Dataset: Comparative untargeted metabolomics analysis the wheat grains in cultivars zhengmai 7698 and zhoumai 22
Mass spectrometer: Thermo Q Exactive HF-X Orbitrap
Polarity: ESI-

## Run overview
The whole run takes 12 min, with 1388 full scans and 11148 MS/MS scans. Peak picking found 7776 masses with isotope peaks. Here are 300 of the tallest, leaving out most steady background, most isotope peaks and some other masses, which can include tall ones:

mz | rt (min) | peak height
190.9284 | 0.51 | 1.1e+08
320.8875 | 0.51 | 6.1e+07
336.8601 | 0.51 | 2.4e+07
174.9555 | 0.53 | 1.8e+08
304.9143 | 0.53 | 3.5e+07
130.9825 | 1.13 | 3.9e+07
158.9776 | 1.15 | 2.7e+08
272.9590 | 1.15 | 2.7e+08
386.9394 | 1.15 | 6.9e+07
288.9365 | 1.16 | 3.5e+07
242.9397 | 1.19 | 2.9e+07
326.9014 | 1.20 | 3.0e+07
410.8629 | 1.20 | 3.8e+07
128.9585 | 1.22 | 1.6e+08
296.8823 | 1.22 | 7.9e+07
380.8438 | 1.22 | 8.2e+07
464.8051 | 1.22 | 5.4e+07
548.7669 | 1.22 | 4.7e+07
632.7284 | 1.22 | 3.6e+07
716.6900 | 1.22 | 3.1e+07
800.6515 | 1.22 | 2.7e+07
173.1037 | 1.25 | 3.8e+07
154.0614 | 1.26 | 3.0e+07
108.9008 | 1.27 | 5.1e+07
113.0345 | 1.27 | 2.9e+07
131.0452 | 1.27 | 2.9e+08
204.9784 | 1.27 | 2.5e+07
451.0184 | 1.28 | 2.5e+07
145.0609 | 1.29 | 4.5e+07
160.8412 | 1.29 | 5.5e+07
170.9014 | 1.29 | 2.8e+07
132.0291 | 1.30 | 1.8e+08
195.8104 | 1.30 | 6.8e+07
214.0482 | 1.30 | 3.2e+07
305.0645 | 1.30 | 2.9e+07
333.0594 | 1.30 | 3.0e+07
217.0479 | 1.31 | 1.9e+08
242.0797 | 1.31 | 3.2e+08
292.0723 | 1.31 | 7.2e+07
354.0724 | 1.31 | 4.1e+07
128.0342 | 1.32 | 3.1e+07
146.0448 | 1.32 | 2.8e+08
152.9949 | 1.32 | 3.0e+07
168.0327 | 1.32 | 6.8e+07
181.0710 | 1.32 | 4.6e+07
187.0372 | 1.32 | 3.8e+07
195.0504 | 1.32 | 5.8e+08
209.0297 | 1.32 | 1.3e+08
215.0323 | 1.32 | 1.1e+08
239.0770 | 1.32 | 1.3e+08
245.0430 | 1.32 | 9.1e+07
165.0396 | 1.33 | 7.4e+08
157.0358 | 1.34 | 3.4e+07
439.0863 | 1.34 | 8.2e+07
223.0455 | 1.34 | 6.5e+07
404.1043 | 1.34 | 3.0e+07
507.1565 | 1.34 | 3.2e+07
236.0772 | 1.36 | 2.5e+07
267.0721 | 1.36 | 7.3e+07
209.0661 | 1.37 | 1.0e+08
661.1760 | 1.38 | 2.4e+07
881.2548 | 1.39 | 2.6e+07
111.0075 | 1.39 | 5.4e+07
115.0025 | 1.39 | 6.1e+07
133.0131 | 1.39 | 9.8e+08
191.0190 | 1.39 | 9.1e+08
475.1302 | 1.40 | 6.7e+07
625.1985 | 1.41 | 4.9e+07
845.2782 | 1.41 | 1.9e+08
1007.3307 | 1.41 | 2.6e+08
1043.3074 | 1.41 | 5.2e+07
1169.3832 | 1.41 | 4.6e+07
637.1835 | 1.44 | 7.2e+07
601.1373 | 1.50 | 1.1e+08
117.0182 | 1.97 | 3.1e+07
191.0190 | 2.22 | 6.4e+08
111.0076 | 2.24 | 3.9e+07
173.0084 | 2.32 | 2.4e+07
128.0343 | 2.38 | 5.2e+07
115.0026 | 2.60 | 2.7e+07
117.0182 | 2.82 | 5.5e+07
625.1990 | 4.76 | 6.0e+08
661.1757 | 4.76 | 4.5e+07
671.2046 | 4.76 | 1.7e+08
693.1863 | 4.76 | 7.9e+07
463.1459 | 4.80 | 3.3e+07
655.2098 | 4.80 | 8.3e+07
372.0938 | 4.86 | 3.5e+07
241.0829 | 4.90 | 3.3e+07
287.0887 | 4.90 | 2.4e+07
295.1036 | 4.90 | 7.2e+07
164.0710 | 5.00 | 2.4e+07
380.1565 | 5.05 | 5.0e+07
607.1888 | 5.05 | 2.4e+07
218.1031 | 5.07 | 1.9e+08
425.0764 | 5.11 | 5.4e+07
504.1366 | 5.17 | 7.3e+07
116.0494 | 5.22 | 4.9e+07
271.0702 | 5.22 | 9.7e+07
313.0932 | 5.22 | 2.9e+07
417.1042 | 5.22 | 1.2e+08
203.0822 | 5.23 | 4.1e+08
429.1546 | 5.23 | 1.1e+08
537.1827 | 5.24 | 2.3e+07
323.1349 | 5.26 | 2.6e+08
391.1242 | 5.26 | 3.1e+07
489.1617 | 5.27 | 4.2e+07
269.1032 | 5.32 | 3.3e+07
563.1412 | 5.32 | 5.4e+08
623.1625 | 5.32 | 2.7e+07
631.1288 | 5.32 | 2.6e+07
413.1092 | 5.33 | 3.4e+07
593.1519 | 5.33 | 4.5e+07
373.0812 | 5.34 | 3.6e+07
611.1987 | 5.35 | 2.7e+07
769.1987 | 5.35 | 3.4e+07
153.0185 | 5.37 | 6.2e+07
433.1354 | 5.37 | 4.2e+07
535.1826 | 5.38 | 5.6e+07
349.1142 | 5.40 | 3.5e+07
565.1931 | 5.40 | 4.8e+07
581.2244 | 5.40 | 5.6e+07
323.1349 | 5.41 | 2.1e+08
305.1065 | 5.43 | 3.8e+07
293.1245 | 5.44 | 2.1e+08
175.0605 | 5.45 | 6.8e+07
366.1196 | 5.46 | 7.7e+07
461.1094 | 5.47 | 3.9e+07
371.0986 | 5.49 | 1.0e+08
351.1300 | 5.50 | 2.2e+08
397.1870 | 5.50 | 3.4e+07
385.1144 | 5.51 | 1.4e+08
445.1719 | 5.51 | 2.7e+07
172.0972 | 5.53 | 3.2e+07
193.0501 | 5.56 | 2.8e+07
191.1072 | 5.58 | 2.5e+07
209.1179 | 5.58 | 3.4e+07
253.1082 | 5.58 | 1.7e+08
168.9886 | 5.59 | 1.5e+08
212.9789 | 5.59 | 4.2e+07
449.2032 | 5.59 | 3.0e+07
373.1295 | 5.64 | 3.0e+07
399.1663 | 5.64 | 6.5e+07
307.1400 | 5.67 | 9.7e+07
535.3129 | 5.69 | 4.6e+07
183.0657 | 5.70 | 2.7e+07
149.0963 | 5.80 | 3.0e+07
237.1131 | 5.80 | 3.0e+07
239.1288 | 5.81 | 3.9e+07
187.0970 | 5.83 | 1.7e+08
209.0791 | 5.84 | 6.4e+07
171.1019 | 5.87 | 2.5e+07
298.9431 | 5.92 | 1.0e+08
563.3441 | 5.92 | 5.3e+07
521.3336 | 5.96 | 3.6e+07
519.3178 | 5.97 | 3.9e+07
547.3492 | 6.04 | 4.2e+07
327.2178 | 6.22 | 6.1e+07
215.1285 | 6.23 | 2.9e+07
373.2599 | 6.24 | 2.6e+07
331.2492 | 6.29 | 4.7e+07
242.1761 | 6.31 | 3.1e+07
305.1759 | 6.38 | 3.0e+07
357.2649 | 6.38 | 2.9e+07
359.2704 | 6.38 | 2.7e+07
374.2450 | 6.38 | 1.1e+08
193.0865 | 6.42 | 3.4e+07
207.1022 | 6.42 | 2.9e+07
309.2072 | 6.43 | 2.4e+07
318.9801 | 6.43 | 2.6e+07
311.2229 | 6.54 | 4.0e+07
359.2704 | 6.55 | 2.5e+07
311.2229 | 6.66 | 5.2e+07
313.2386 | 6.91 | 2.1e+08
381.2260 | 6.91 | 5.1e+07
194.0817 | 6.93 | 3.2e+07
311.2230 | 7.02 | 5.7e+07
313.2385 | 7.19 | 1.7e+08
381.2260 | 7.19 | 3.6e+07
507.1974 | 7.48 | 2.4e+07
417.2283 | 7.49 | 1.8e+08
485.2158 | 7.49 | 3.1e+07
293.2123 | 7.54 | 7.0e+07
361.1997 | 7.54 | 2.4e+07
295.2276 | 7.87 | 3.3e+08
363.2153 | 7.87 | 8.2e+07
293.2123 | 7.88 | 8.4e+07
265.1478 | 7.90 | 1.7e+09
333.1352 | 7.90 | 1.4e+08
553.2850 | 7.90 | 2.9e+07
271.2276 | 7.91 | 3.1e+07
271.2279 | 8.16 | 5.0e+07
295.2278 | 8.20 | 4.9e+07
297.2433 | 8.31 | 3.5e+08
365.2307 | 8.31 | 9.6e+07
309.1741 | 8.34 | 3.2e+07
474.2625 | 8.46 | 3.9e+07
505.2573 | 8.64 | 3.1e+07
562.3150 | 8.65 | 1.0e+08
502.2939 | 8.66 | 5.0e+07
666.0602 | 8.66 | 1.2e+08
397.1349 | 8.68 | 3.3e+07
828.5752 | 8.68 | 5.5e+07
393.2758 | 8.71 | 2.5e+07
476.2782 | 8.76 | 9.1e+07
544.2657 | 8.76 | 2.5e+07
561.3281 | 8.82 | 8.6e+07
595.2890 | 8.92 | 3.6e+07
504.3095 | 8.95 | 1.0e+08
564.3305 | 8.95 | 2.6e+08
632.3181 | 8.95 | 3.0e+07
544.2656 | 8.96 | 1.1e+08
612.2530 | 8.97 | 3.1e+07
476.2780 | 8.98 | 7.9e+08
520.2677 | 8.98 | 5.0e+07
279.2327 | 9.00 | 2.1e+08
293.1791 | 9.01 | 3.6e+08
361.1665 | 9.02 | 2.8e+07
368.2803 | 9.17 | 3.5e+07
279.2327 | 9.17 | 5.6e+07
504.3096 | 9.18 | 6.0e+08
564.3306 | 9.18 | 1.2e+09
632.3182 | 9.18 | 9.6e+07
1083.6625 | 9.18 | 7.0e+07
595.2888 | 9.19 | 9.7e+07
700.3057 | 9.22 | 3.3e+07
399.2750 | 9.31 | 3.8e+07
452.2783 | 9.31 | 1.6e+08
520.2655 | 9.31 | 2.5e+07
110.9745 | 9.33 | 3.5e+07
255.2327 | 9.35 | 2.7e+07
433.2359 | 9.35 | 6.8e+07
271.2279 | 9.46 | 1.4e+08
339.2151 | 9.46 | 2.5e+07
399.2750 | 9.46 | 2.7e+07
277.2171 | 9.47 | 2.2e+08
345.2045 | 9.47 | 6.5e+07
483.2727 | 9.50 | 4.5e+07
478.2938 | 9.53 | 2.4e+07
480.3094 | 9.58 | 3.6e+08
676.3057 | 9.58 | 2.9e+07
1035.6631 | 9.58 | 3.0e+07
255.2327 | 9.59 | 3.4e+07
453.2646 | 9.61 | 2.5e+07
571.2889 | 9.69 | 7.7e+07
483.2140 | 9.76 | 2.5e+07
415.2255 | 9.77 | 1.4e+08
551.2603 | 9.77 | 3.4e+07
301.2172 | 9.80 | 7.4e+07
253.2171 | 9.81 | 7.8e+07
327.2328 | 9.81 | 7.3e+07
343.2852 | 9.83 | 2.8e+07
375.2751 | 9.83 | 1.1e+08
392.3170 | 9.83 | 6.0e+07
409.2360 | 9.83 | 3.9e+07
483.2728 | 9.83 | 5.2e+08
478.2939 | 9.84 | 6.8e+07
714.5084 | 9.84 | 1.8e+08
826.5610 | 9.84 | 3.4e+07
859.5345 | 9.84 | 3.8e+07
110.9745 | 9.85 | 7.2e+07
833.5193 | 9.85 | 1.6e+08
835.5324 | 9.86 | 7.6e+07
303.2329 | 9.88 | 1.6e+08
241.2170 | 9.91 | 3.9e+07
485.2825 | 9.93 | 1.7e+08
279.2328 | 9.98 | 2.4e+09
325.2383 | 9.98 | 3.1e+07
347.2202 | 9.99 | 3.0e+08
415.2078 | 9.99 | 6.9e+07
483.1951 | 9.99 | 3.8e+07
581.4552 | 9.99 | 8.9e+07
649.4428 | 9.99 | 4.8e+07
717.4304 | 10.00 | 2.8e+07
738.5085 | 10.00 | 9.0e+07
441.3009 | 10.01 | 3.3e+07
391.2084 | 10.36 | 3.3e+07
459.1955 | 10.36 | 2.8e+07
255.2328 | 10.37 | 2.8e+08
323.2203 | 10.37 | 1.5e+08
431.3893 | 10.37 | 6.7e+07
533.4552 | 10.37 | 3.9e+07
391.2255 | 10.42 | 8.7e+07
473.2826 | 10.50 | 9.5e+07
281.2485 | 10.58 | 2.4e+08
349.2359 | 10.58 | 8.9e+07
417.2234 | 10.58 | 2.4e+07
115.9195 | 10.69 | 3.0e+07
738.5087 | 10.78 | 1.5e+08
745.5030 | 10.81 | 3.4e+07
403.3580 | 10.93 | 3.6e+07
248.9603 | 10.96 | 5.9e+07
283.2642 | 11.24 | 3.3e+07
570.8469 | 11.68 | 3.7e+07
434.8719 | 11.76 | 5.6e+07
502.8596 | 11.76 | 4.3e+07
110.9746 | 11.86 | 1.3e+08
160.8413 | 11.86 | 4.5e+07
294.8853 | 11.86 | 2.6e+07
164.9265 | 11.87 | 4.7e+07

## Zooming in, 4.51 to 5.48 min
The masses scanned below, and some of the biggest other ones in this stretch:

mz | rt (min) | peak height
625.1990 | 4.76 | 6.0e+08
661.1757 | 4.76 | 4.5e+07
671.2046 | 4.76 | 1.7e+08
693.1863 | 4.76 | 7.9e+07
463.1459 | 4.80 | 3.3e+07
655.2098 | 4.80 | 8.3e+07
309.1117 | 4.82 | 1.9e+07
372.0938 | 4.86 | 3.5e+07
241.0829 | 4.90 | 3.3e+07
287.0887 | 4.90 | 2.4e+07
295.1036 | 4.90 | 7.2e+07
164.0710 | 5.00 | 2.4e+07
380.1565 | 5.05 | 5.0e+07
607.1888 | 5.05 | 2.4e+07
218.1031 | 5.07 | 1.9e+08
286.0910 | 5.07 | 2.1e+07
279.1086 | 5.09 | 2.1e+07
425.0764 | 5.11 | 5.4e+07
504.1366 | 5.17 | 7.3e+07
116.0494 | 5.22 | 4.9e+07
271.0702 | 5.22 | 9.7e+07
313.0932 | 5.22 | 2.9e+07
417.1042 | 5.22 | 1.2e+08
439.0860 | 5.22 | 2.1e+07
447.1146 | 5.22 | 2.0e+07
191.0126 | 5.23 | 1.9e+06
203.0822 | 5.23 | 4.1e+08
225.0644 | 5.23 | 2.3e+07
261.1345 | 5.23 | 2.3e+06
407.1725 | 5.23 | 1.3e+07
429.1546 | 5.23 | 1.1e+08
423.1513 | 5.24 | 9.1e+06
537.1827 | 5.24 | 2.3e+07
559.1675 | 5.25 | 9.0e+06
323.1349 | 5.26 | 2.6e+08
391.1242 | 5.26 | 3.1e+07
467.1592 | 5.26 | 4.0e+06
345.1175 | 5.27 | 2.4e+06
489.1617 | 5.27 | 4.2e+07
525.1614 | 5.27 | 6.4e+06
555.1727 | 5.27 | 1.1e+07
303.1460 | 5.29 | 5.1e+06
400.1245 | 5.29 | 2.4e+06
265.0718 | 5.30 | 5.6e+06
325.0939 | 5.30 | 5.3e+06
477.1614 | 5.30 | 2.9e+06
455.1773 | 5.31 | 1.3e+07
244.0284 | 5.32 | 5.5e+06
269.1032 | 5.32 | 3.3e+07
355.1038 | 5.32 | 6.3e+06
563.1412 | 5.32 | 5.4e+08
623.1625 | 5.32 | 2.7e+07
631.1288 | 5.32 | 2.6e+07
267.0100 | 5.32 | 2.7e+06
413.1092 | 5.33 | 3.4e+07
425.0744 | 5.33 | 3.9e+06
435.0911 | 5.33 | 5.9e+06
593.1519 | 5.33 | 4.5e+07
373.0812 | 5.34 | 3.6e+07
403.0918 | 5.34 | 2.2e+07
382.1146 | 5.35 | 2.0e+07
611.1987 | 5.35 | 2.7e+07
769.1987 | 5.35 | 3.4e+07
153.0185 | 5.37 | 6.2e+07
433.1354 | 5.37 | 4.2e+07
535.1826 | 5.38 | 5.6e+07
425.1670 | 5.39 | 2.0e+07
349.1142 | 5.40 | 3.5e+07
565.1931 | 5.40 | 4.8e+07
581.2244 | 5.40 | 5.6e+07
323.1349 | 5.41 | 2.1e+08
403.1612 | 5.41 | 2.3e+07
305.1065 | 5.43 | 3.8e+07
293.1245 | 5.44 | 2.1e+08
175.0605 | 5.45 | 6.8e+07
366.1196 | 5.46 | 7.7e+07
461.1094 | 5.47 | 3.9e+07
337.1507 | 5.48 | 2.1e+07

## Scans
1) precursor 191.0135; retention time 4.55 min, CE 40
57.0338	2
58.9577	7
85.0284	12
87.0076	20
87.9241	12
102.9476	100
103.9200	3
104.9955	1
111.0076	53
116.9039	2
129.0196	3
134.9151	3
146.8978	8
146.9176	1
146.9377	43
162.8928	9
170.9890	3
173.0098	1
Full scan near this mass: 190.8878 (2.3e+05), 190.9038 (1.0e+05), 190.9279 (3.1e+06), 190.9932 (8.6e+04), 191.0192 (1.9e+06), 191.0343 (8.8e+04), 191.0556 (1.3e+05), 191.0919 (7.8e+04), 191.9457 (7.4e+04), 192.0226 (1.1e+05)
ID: Unassigned. The spectrum may be mixed.

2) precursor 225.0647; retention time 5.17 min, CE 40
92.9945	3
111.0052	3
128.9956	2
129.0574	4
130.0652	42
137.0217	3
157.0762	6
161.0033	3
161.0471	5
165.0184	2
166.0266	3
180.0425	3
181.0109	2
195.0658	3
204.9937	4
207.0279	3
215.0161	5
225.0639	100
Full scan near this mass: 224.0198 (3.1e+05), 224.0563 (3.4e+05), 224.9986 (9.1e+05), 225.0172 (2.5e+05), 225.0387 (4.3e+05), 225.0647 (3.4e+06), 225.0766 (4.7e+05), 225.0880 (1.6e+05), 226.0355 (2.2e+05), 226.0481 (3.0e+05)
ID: [M+Na-2H]- of C11H12N2O2, probably Tryptophan, NC(Cc1c[nH]c2ccccc12)C(=O)O. Likely class: Indoles and derivatives. Another ion of the same compound would help confirm this.
Peak formulas, by exact mass:
m/z 225.0639 precursor
m/z 180.0425 C10H7NNaO- loss of CH3NO
m/z 166.0266 C9H5NNaO- loss of C2H5NO
m/z 161.0471 C9H7NO2-•
m/z 157.0762 C10H9N2- loss of CHNaO2
m/z 130.0652 C9H8N- loss of C2H2NNaO2
m/z 129.0574 C9H7N-•
m/z 92.9945 C3H2NaO2- loss of C8H8N2

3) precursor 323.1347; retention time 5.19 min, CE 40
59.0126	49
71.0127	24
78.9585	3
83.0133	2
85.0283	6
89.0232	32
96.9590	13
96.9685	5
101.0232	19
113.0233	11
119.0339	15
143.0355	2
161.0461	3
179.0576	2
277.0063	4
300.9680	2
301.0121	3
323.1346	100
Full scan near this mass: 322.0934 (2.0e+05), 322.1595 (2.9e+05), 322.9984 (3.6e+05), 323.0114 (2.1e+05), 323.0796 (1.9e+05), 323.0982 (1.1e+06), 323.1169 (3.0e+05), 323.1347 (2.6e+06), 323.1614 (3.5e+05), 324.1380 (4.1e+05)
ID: Unassigned. The spectrum may be mixed.

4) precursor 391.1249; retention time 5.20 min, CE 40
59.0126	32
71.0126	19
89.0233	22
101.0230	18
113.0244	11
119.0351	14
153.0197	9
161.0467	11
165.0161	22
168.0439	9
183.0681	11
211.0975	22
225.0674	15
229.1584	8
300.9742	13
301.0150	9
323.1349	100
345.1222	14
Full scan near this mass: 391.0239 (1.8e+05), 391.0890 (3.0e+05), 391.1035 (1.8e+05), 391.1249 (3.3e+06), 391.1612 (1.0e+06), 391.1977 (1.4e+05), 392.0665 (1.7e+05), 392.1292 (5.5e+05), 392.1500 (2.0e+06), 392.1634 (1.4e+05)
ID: Composition C16H23O11-; not identified further.

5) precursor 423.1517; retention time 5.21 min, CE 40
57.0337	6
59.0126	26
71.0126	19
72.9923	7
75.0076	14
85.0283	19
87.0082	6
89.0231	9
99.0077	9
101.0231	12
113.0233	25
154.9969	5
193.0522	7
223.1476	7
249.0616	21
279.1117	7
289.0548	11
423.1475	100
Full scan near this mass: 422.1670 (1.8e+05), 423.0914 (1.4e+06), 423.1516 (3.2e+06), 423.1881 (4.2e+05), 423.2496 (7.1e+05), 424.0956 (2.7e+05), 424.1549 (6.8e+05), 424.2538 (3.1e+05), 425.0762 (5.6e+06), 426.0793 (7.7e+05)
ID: Composition C17H27O12-; not identified further. This scan alone may not settle the call.
Peak formulas, by exact mass:
m/z 423.1475 precursor
m/z 289.0548 C11H13O9- loss of C6H14O3
m/z 113.0233 C5H5O3-
m/z 101.0231 C4H5O3-
m/z 99.0077 C4H3O3-
m/z 89.0231 C3H5O3-
m/z 87.0082 C3H3O3-
m/z 85.0283 C4H5O2-
m/z 75.0076 C2H3O3-
m/z 72.9923 C2HO3-
m/z 71.0126 C3H3O2-
m/z 59.0126 C2H3O2-
m/z 57.0337 C3H5O-

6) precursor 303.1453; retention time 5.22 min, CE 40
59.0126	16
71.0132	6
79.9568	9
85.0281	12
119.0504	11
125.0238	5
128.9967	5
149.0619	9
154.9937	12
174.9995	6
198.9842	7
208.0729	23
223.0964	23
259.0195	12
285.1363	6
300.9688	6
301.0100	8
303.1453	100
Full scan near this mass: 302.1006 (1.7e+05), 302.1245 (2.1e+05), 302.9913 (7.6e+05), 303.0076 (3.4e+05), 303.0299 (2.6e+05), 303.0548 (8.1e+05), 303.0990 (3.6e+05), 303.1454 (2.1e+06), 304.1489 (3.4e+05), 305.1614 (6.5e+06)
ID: Tentative composition C15H19N4O3-. This scan alone may not settle the call. The spectrum may be mixed.

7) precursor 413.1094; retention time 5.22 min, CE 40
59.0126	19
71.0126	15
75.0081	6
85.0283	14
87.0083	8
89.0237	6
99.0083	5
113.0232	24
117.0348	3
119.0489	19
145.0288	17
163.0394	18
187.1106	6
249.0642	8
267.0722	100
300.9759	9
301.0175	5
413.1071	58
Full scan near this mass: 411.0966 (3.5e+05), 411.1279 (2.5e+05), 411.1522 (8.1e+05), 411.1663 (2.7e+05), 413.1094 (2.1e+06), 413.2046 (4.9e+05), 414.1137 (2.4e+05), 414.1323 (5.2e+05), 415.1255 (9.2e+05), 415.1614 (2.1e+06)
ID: Composition C18H21O11-; not identified further.
Peak formulas, by exact mass:
m/z 413.1071 precursor
m/z 301.0175 C11H9O10- loss of C7H12O
m/z 163.0394 C9H7O3-
m/z 145.0288 C9H5O2-
m/z 119.0489 C8H7O-
m/z 113.0232 C5H5O3-
m/z 99.0083 C4H3O3-
m/z 89.0237 C3H5O3-
m/z 87.0083 C3H3O3-
m/z 85.0283 C4H5O2-
m/z 75.0081 C2H3O3-
m/z 71.0126 C3H3O2-
m/z 59.0126 C2H3O2-

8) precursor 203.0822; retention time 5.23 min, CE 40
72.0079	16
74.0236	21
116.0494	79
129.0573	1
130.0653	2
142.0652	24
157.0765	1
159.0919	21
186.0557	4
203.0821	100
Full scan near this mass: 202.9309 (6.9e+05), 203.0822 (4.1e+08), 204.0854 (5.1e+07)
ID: Appears at about the same time as scan 2, and the two masses fit one molecule, C11H12N2O2, as [M+Na-2H]- there and [M-H]- here. Tryptophan, C11H12N2O2, [M-H]-, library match (level 2). SMILES NC(Cc1c[nH]c2ccccc12)C(=O)O. Compound class: Organoheterocyclic compounds / Indoles and derivatives.
Peak formulas, by exact mass:
m/z 203.0821 precursor
m/z 186.0557 C11H8NO2- loss of NH3
m/z 159.0919 C10H11N2- loss of CO2
m/z 157.0765 C10H9N2- loss of CH2O2
m/z 142.0652 C10H8N- loss of CH3NO2
m/z 130.0653 C9H8N- loss of C2H3NO2
m/z 116.0494 C8H6N- loss of C3H5NO2
m/z 74.0236 C2H4NO2- glycinate
m/z 72.0079 C2H2NO2- loss of C9H9N

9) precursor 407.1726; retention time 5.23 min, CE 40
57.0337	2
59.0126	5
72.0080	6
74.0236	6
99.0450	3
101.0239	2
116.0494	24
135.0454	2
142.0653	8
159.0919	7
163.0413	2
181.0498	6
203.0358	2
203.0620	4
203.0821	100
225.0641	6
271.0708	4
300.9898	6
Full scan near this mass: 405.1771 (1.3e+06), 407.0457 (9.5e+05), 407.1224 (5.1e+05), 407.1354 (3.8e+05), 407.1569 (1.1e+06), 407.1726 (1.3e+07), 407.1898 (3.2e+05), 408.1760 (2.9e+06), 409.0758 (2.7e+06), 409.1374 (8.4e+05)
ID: Elutes with scan 2, and the two masses fit one molecule, C11H12N2O2, as [M+Na-2H]- there and [2M-H]- here. So this ion is probably C22H23N4O4-.
Peak formulas, by exact mass:
m/z 271.0708 C14H11N2O4- loss of C8H12N2
m/z 203.0821 C11H11N2O2-
m/z 159.0919 C10H11N2-
m/z 142.0653 C10H8N-
m/z 116.0494 C8H6N-
m/z 74.0236 C2H4NO2-
m/z 72.0080 C2H2NO2-
m/z 59.0126 C2H3O2-

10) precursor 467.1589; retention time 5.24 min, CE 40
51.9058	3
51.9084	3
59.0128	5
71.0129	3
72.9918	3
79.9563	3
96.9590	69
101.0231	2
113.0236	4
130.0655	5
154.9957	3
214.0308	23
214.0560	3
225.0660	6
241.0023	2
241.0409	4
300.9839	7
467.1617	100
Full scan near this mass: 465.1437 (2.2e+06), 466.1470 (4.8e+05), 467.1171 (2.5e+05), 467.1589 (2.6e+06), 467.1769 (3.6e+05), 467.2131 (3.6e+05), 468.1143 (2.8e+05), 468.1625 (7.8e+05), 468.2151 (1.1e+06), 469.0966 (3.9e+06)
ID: Unknown.

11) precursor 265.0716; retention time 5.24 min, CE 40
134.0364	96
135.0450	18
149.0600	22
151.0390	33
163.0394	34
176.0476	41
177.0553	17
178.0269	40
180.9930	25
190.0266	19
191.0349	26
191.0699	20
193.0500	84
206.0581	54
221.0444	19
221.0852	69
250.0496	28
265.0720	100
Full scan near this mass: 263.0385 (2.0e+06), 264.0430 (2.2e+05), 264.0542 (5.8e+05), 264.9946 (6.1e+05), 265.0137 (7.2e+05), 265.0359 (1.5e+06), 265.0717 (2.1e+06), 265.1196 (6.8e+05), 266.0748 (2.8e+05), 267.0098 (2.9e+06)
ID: Not annotated. The spectrum may be mixed.

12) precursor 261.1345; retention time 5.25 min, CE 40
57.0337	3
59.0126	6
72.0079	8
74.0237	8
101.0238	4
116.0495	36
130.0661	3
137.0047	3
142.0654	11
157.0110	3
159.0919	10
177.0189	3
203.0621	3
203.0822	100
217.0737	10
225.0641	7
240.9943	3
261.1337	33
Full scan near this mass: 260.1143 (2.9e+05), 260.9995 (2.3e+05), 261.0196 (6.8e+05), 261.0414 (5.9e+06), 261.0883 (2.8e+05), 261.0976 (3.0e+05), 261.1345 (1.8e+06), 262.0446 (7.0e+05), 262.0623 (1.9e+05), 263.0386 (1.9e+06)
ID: Tentative composition C12H21O6-. Some main peaks are unassigned, so the spectrum may be mixed. The spectrum may be mixed.

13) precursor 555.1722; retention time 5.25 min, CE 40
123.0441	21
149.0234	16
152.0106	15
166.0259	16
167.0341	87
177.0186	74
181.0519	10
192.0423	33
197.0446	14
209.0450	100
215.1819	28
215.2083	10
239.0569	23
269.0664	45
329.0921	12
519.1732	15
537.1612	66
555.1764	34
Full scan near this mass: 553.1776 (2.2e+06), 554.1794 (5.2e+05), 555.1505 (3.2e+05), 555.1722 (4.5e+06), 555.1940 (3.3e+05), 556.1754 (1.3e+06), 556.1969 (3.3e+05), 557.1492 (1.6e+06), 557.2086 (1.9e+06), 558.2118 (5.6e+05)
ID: Composition C25H31O14-; not identified further.
Peak formulas, by exact mass:
m/z 209.0450 C10H9O5-
m/z 197.0446 C9H9O5-
m/z 192.0423 C10H8O4-•
m/z 177.0186 C9H5O4-
m/z 167.0341 C8H7O4-
m/z 166.0259 C8H6O4-•
m/z 152.0106 C7H4O4-•
m/z 149.0234 C8H5O3-
m/z 123.0441 C7H7O2-

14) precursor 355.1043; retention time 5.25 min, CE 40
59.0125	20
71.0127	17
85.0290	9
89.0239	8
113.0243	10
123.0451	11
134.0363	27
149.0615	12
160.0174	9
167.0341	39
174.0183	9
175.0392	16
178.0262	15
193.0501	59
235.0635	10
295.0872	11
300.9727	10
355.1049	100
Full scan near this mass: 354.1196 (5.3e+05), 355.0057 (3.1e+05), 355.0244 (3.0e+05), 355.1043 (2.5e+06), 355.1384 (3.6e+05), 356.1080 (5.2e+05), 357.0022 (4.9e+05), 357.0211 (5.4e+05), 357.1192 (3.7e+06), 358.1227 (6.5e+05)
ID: Neutral losses: C6H10O5 to 193.0501, C6H12O6 to 175.0392.

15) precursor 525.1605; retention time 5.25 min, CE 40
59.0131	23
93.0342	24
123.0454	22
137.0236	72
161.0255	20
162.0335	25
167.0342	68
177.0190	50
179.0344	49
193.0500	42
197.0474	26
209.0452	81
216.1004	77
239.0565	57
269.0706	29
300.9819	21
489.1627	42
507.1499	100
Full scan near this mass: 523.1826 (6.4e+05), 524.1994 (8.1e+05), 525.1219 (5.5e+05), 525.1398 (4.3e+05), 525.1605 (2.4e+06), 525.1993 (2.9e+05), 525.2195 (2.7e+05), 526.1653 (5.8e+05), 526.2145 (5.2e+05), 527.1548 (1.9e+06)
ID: Composition C24H29O13-; not identified further.

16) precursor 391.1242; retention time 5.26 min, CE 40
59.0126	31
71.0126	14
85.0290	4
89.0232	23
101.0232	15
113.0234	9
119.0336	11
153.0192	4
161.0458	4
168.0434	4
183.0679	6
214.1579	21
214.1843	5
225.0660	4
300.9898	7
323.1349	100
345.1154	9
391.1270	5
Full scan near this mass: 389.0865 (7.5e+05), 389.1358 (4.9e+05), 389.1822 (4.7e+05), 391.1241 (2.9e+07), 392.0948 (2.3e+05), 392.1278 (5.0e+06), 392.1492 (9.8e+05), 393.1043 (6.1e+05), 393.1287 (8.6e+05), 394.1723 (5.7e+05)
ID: Composition C16H23O11-; not identified further.

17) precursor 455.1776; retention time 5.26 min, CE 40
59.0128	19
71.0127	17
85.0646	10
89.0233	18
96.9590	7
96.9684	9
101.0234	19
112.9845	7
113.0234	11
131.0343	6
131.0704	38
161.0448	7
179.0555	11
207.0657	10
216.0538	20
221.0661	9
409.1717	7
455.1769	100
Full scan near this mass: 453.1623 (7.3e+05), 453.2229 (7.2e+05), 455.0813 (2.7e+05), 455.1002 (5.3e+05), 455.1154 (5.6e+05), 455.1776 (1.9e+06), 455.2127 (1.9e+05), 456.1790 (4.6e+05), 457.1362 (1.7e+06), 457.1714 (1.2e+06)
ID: Neutral losses: C12H20O10 to 131.0704.

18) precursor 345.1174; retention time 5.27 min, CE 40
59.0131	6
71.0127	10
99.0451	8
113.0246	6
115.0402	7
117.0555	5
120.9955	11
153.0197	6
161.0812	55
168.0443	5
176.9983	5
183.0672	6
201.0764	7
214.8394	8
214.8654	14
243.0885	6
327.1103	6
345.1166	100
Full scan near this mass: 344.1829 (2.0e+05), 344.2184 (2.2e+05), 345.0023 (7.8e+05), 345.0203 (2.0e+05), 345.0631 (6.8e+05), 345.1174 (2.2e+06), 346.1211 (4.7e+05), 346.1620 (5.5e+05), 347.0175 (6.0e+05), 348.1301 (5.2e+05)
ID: Unknown.

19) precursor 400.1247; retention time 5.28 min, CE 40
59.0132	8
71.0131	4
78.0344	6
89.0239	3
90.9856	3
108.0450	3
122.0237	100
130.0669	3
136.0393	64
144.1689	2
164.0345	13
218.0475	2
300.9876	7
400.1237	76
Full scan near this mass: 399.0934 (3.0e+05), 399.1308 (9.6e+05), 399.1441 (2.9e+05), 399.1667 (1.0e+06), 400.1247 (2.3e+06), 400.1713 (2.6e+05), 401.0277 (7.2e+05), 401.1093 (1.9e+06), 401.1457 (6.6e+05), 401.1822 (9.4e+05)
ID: Tentative composition C17H22NO10-.
Peak formulas, by exact mass:
m/z 400.1237 precursor
m/z 164.0345 C8H6NO3-
m/z 136.0393 C7H6NO2-
m/z 122.0237 C6H4NO2-
m/z 78.0344 C5H4N-
m/z 59.0132 C2H3O2-

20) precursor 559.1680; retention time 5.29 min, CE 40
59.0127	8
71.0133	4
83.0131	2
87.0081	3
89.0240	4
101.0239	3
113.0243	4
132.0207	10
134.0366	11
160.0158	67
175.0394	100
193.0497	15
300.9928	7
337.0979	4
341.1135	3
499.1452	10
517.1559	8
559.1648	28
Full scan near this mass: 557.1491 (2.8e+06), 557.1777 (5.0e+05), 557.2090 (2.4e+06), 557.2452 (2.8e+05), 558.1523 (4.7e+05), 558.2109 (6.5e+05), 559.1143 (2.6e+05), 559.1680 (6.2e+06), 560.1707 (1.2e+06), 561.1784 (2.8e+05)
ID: Composition C24H31O15-; not identified further. Likely class: Cinnamic acids and derivatives.
Peak formulas, by exact mass:
m/z 559.1648 precursor
m/z 193.0497 C10H9O4-
m/z 175.0394 C10H7O3-
m/z 134.0366 C8H6O2-•
m/z 59.0127 C2H3O2-

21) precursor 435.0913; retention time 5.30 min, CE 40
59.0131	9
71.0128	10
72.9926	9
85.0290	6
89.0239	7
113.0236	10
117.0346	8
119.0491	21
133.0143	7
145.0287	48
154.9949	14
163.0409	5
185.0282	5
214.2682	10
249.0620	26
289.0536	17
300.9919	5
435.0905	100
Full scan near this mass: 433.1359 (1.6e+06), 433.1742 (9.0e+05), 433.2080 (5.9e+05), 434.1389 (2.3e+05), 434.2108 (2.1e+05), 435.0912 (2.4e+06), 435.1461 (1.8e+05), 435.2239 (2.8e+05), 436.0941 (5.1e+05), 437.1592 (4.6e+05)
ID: Composition C18H20NaO11-; not identified further. Another ion of the same compound would help confirm this.
Peak formulas, by exact mass:
m/z 435.0905 precursor
m/z 289.0536 C11H13O9- loss of C7H7NaO2
m/z 185.0282 C4H9O8-
m/z 154.9949 C4H4NaO5-
m/z 145.0287 C9H5O2-
m/z 133.0143 C4H5O5-
m/z 119.0491 C8H7O-
m/z 117.0346 C8H5O-
m/z 113.0236 C5H5O3-
m/z 89.0239 C3H5O3-
m/z 85.0290 C4H5O2-
m/z 72.9926 C2HO3-
m/z 71.0128 C3H3O2-
m/z 59.0131 C2H3O2-

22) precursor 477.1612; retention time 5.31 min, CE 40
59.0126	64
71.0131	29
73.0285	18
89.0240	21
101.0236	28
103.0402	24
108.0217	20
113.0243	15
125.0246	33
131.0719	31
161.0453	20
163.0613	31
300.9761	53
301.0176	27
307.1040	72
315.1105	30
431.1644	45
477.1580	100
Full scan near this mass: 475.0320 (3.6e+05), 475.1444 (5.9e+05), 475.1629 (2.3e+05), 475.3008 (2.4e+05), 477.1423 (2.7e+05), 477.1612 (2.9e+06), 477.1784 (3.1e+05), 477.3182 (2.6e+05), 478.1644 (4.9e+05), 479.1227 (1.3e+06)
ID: Composition C20H29O13-; not identified further.

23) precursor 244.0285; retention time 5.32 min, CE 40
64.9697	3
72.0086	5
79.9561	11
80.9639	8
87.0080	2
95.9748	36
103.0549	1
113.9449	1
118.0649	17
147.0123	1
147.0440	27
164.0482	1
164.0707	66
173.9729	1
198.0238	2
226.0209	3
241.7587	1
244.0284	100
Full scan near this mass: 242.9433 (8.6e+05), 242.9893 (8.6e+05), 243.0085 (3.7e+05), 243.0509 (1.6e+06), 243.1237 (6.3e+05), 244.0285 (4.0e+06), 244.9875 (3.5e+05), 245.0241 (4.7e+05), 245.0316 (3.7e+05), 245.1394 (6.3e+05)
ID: Composition C9H10NO5S-; not identified further. Likely class: Carboxylic acids and derivatives.
Peak formulas, by exact mass:
m/z 244.0284 precursor
m/z 164.0707 C9H10NO2- loss of SO3
m/z 147.0440 C9H7O2- loss of H3NO3S
m/z 118.0649 C8H8N- loss of CH2O5S
m/z 80.9639 HO3S- loss of C9H9NO2
m/z 72.0086 C2H2NO2- loss of C7H8O3S
m/z 64.9697 HO2S- loss of C9H9NO3

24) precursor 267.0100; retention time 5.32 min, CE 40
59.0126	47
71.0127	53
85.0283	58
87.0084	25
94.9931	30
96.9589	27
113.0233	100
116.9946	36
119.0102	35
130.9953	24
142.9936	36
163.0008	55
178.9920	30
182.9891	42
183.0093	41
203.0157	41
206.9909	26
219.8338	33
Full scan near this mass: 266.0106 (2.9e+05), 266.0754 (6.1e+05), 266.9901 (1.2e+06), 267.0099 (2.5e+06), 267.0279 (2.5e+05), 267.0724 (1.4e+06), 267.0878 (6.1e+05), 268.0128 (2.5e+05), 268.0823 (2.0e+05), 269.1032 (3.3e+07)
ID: Unknown. The spectrum may be mixed.

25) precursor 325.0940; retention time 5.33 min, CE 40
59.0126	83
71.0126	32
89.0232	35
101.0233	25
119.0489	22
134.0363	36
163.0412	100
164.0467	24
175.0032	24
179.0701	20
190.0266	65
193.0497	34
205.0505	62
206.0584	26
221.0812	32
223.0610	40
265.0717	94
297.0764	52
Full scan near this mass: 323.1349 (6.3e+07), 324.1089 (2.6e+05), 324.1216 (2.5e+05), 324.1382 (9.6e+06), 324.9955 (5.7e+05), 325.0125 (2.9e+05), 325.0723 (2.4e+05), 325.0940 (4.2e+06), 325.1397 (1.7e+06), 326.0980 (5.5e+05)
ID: Neutral losses: C2H4O2 to 265.0717, C5H8O4 to 193.0497. Tentative formulas, best first: C16H13N4O4- 0.50. If right, neutral C16H14N4O4, [M-H]-. Under C16H13N4O4-: peaks explained: 265.0717 C14H9N4O2-, 223.0610 C12H7N4O-, 119.0489 C8H7O-, 101.0233 C4H5O3-, 89.0232 C3H5O3-, 71.0126 C3H3O2-, 59.0126 C2H3O2-.

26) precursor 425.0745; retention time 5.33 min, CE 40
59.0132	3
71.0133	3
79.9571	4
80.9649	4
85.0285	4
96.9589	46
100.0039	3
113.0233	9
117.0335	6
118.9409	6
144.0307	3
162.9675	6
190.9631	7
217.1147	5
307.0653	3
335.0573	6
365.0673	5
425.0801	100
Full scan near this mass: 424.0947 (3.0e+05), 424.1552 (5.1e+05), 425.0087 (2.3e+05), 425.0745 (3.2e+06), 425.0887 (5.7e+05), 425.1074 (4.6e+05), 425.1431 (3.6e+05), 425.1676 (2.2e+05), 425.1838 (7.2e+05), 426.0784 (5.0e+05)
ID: Unknown.

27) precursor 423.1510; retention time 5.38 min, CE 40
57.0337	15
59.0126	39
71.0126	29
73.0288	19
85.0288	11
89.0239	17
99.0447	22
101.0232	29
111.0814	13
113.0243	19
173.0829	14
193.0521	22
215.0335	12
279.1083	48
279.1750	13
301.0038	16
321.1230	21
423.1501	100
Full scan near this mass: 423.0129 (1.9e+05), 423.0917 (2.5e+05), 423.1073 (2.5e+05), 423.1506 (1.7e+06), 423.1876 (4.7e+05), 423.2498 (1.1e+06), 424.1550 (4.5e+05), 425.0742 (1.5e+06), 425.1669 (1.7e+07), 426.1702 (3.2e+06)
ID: Composition C17H27O12-; not identified further. The spectrum may be mixed.
Peak formulas, by exact mass:
m/z 423.1501 precursor
m/z 215.0335 C12H7O4-
m/z 113.0243 C5H5O3-
m/z 111.0814 C7H11O-
m/z 101.0232 C4H5O3-
m/z 99.0447 C5H7O2-
m/z 89.0239 C3H5O3-
m/z 85.0288 C4H5O2-
m/z 73.0288 C3H5O2-
m/z 71.0126 C3H3O2-
m/z 59.0126 C2H3O2-
m/z 57.0337 C3H5O-

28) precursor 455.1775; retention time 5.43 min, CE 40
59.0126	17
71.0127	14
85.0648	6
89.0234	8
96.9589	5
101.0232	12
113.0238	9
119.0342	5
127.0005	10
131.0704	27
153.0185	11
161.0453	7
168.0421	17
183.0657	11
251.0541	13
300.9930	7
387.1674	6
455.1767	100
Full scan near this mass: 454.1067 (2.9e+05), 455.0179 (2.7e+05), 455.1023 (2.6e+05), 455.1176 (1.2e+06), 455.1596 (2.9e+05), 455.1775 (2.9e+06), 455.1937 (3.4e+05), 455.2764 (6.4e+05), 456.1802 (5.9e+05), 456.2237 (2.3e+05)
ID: Composition C18H31O13-; not identified further.
Peak formulas, by exact mass:
m/z 455.1767 precursor
m/z 183.0657 C9H11O4-
m/z 168.0421 C8H8O4-•
m/z 161.0453 C6H9O5-
m/z 153.0185 C7H5O4-
m/z 131.0704 C6H11O3-
m/z 119.0342 C4H7O4-
m/z 113.0238 C5H5O3-
m/z 101.0232 C4H5O3-
m/z 89.0234 C3H5O3-
m/z 85.0648 C5H9O-
m/z 71.0127 C3H3O2-
m/z 59.0126 C2H3O2-

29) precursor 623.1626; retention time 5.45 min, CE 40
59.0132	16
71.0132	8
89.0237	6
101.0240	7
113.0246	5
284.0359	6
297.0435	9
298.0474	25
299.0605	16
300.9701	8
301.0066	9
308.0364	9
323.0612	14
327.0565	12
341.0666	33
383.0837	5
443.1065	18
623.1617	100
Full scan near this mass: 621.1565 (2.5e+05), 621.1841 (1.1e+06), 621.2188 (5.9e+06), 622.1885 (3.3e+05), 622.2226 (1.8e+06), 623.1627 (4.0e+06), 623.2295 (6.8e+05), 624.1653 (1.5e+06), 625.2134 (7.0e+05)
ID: Unassigned.

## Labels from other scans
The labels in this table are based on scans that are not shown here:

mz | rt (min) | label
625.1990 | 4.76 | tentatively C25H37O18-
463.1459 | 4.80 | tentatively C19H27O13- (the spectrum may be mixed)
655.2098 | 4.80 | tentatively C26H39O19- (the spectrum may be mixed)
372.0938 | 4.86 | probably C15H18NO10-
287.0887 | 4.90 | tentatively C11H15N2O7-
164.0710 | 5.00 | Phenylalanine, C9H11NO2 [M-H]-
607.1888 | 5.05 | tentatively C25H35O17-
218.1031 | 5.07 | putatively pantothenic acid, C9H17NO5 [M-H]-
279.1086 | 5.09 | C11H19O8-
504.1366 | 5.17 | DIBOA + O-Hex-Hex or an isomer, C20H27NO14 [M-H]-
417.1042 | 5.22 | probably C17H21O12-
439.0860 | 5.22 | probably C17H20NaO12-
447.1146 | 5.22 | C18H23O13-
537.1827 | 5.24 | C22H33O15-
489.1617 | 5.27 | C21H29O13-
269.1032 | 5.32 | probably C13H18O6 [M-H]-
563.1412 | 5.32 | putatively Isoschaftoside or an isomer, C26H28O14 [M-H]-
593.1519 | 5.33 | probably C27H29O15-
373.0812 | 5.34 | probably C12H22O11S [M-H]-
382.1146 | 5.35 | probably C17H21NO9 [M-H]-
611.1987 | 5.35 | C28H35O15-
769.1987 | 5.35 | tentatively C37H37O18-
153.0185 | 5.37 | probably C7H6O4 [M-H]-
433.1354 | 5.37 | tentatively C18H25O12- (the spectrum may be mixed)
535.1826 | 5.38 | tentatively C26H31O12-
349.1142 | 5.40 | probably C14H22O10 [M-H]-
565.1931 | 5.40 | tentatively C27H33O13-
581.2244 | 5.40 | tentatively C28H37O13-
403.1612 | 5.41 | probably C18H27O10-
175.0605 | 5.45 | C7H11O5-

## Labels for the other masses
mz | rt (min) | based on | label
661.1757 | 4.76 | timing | probably [M+Cl]- of the molecule that gives 625.1990 (tentatively C25H38O18)
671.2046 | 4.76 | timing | probably [M+HCOO]- of the molecule that gives 625.1990 (tentatively C25H38O18)
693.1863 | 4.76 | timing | probably [M-H+HCOONa]- of the molecule that gives 625.1990 (tentatively C25H38O18)
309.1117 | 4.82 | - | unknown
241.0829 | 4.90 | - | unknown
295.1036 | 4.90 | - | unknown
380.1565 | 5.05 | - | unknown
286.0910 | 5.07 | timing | probably [M-H+HCOONa]- of the molecule that gives 218.1031 (putatively pantothenic acid)
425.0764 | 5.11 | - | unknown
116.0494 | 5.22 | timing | probably an in-source fragment of the molecule that gives 203.0822 (putatively Tryptophan)
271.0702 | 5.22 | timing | probably [M-H+HCOONa]- of the molecule that gives 203.0822 (putatively Tryptophan)
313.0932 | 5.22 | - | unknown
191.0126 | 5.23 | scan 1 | unknown
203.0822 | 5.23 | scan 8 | putatively Tryptophan, C11H12N2O2 [M-H]-
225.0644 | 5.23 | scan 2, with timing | probably [M+Na-2H]- of the molecule that gives 203.0822 (putatively Tryptophan)
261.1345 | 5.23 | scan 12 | tentatively C12H21O6- (the spectrum may be mixed)
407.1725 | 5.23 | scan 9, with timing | probably [2M-H]- of the molecule that gives 203.0822 (putatively Tryptophan)
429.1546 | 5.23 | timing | probably [2M+Na-2H]- of the molecule that gives 203.0822 (putatively Tryptophan)
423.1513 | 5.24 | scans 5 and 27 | probably C17H27O12-
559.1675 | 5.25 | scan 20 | C24H31O15-
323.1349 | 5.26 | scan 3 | unknown
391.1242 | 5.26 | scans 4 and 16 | probably C16H23O11-
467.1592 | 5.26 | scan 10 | unknown
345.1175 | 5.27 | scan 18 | unknown
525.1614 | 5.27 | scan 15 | probably C24H29O13-
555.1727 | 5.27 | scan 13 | C25H31O14-
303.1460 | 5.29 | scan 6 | tentatively C15H19N4O3- (the spectrum may be mixed)
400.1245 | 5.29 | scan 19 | tentatively C17H22NO10-
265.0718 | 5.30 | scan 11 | unknown
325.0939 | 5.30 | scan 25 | unknown
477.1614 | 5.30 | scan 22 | probably C20H29O13-
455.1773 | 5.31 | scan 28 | C18H31O13-
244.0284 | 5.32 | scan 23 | C9H10NO5S-
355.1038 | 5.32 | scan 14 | unknown
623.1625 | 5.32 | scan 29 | unknown
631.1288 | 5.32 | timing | probably [M-H+HCOONa]- of the molecule that gives 563.1412 (putatively Isoschaftoside or an isomer)
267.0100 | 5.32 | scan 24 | unknown
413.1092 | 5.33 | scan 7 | C18H21O11-
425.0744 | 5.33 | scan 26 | unknown
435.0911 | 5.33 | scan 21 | probably C18H20NaO11-
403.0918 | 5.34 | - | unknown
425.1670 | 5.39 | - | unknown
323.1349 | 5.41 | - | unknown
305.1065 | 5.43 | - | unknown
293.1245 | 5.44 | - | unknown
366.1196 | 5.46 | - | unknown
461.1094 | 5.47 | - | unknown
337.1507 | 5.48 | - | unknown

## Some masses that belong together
- At 4.76 min, 4 masses probably come from one molecule, C25H38O18: 625.1990 [M-H]-, 671.2046 [M+HCOO]-, 661.1757 [M+Cl]- and 693.1863 [M-H+HCOONa]-.
- At 5.07 min, 2 masses probably come from one molecule, putatively pantothenic acid (C9H17NO5): 218.1031 [M-H]- and 286.0910 [M-H+HCOONa]-.
- At 5.23 min, 6 masses probably come from one molecule, putatively Tryptophan (C11H12N2O2): 203.0822 [M-H]-, 225.0644 [M+Na-2H]-, 271.0702 [M-H+HCOONa]-, 407.1725 [2M-H]-, 429.1546 [2M+Na-2H]- and 116.0494 fragment.
- At 5.32 min, 2 masses probably come from one molecule, putatively Isoschaftoside or an isomer (C26H28O14): 563.1412 [M-H]- and 631.1288 [M-H+HCOONa]-.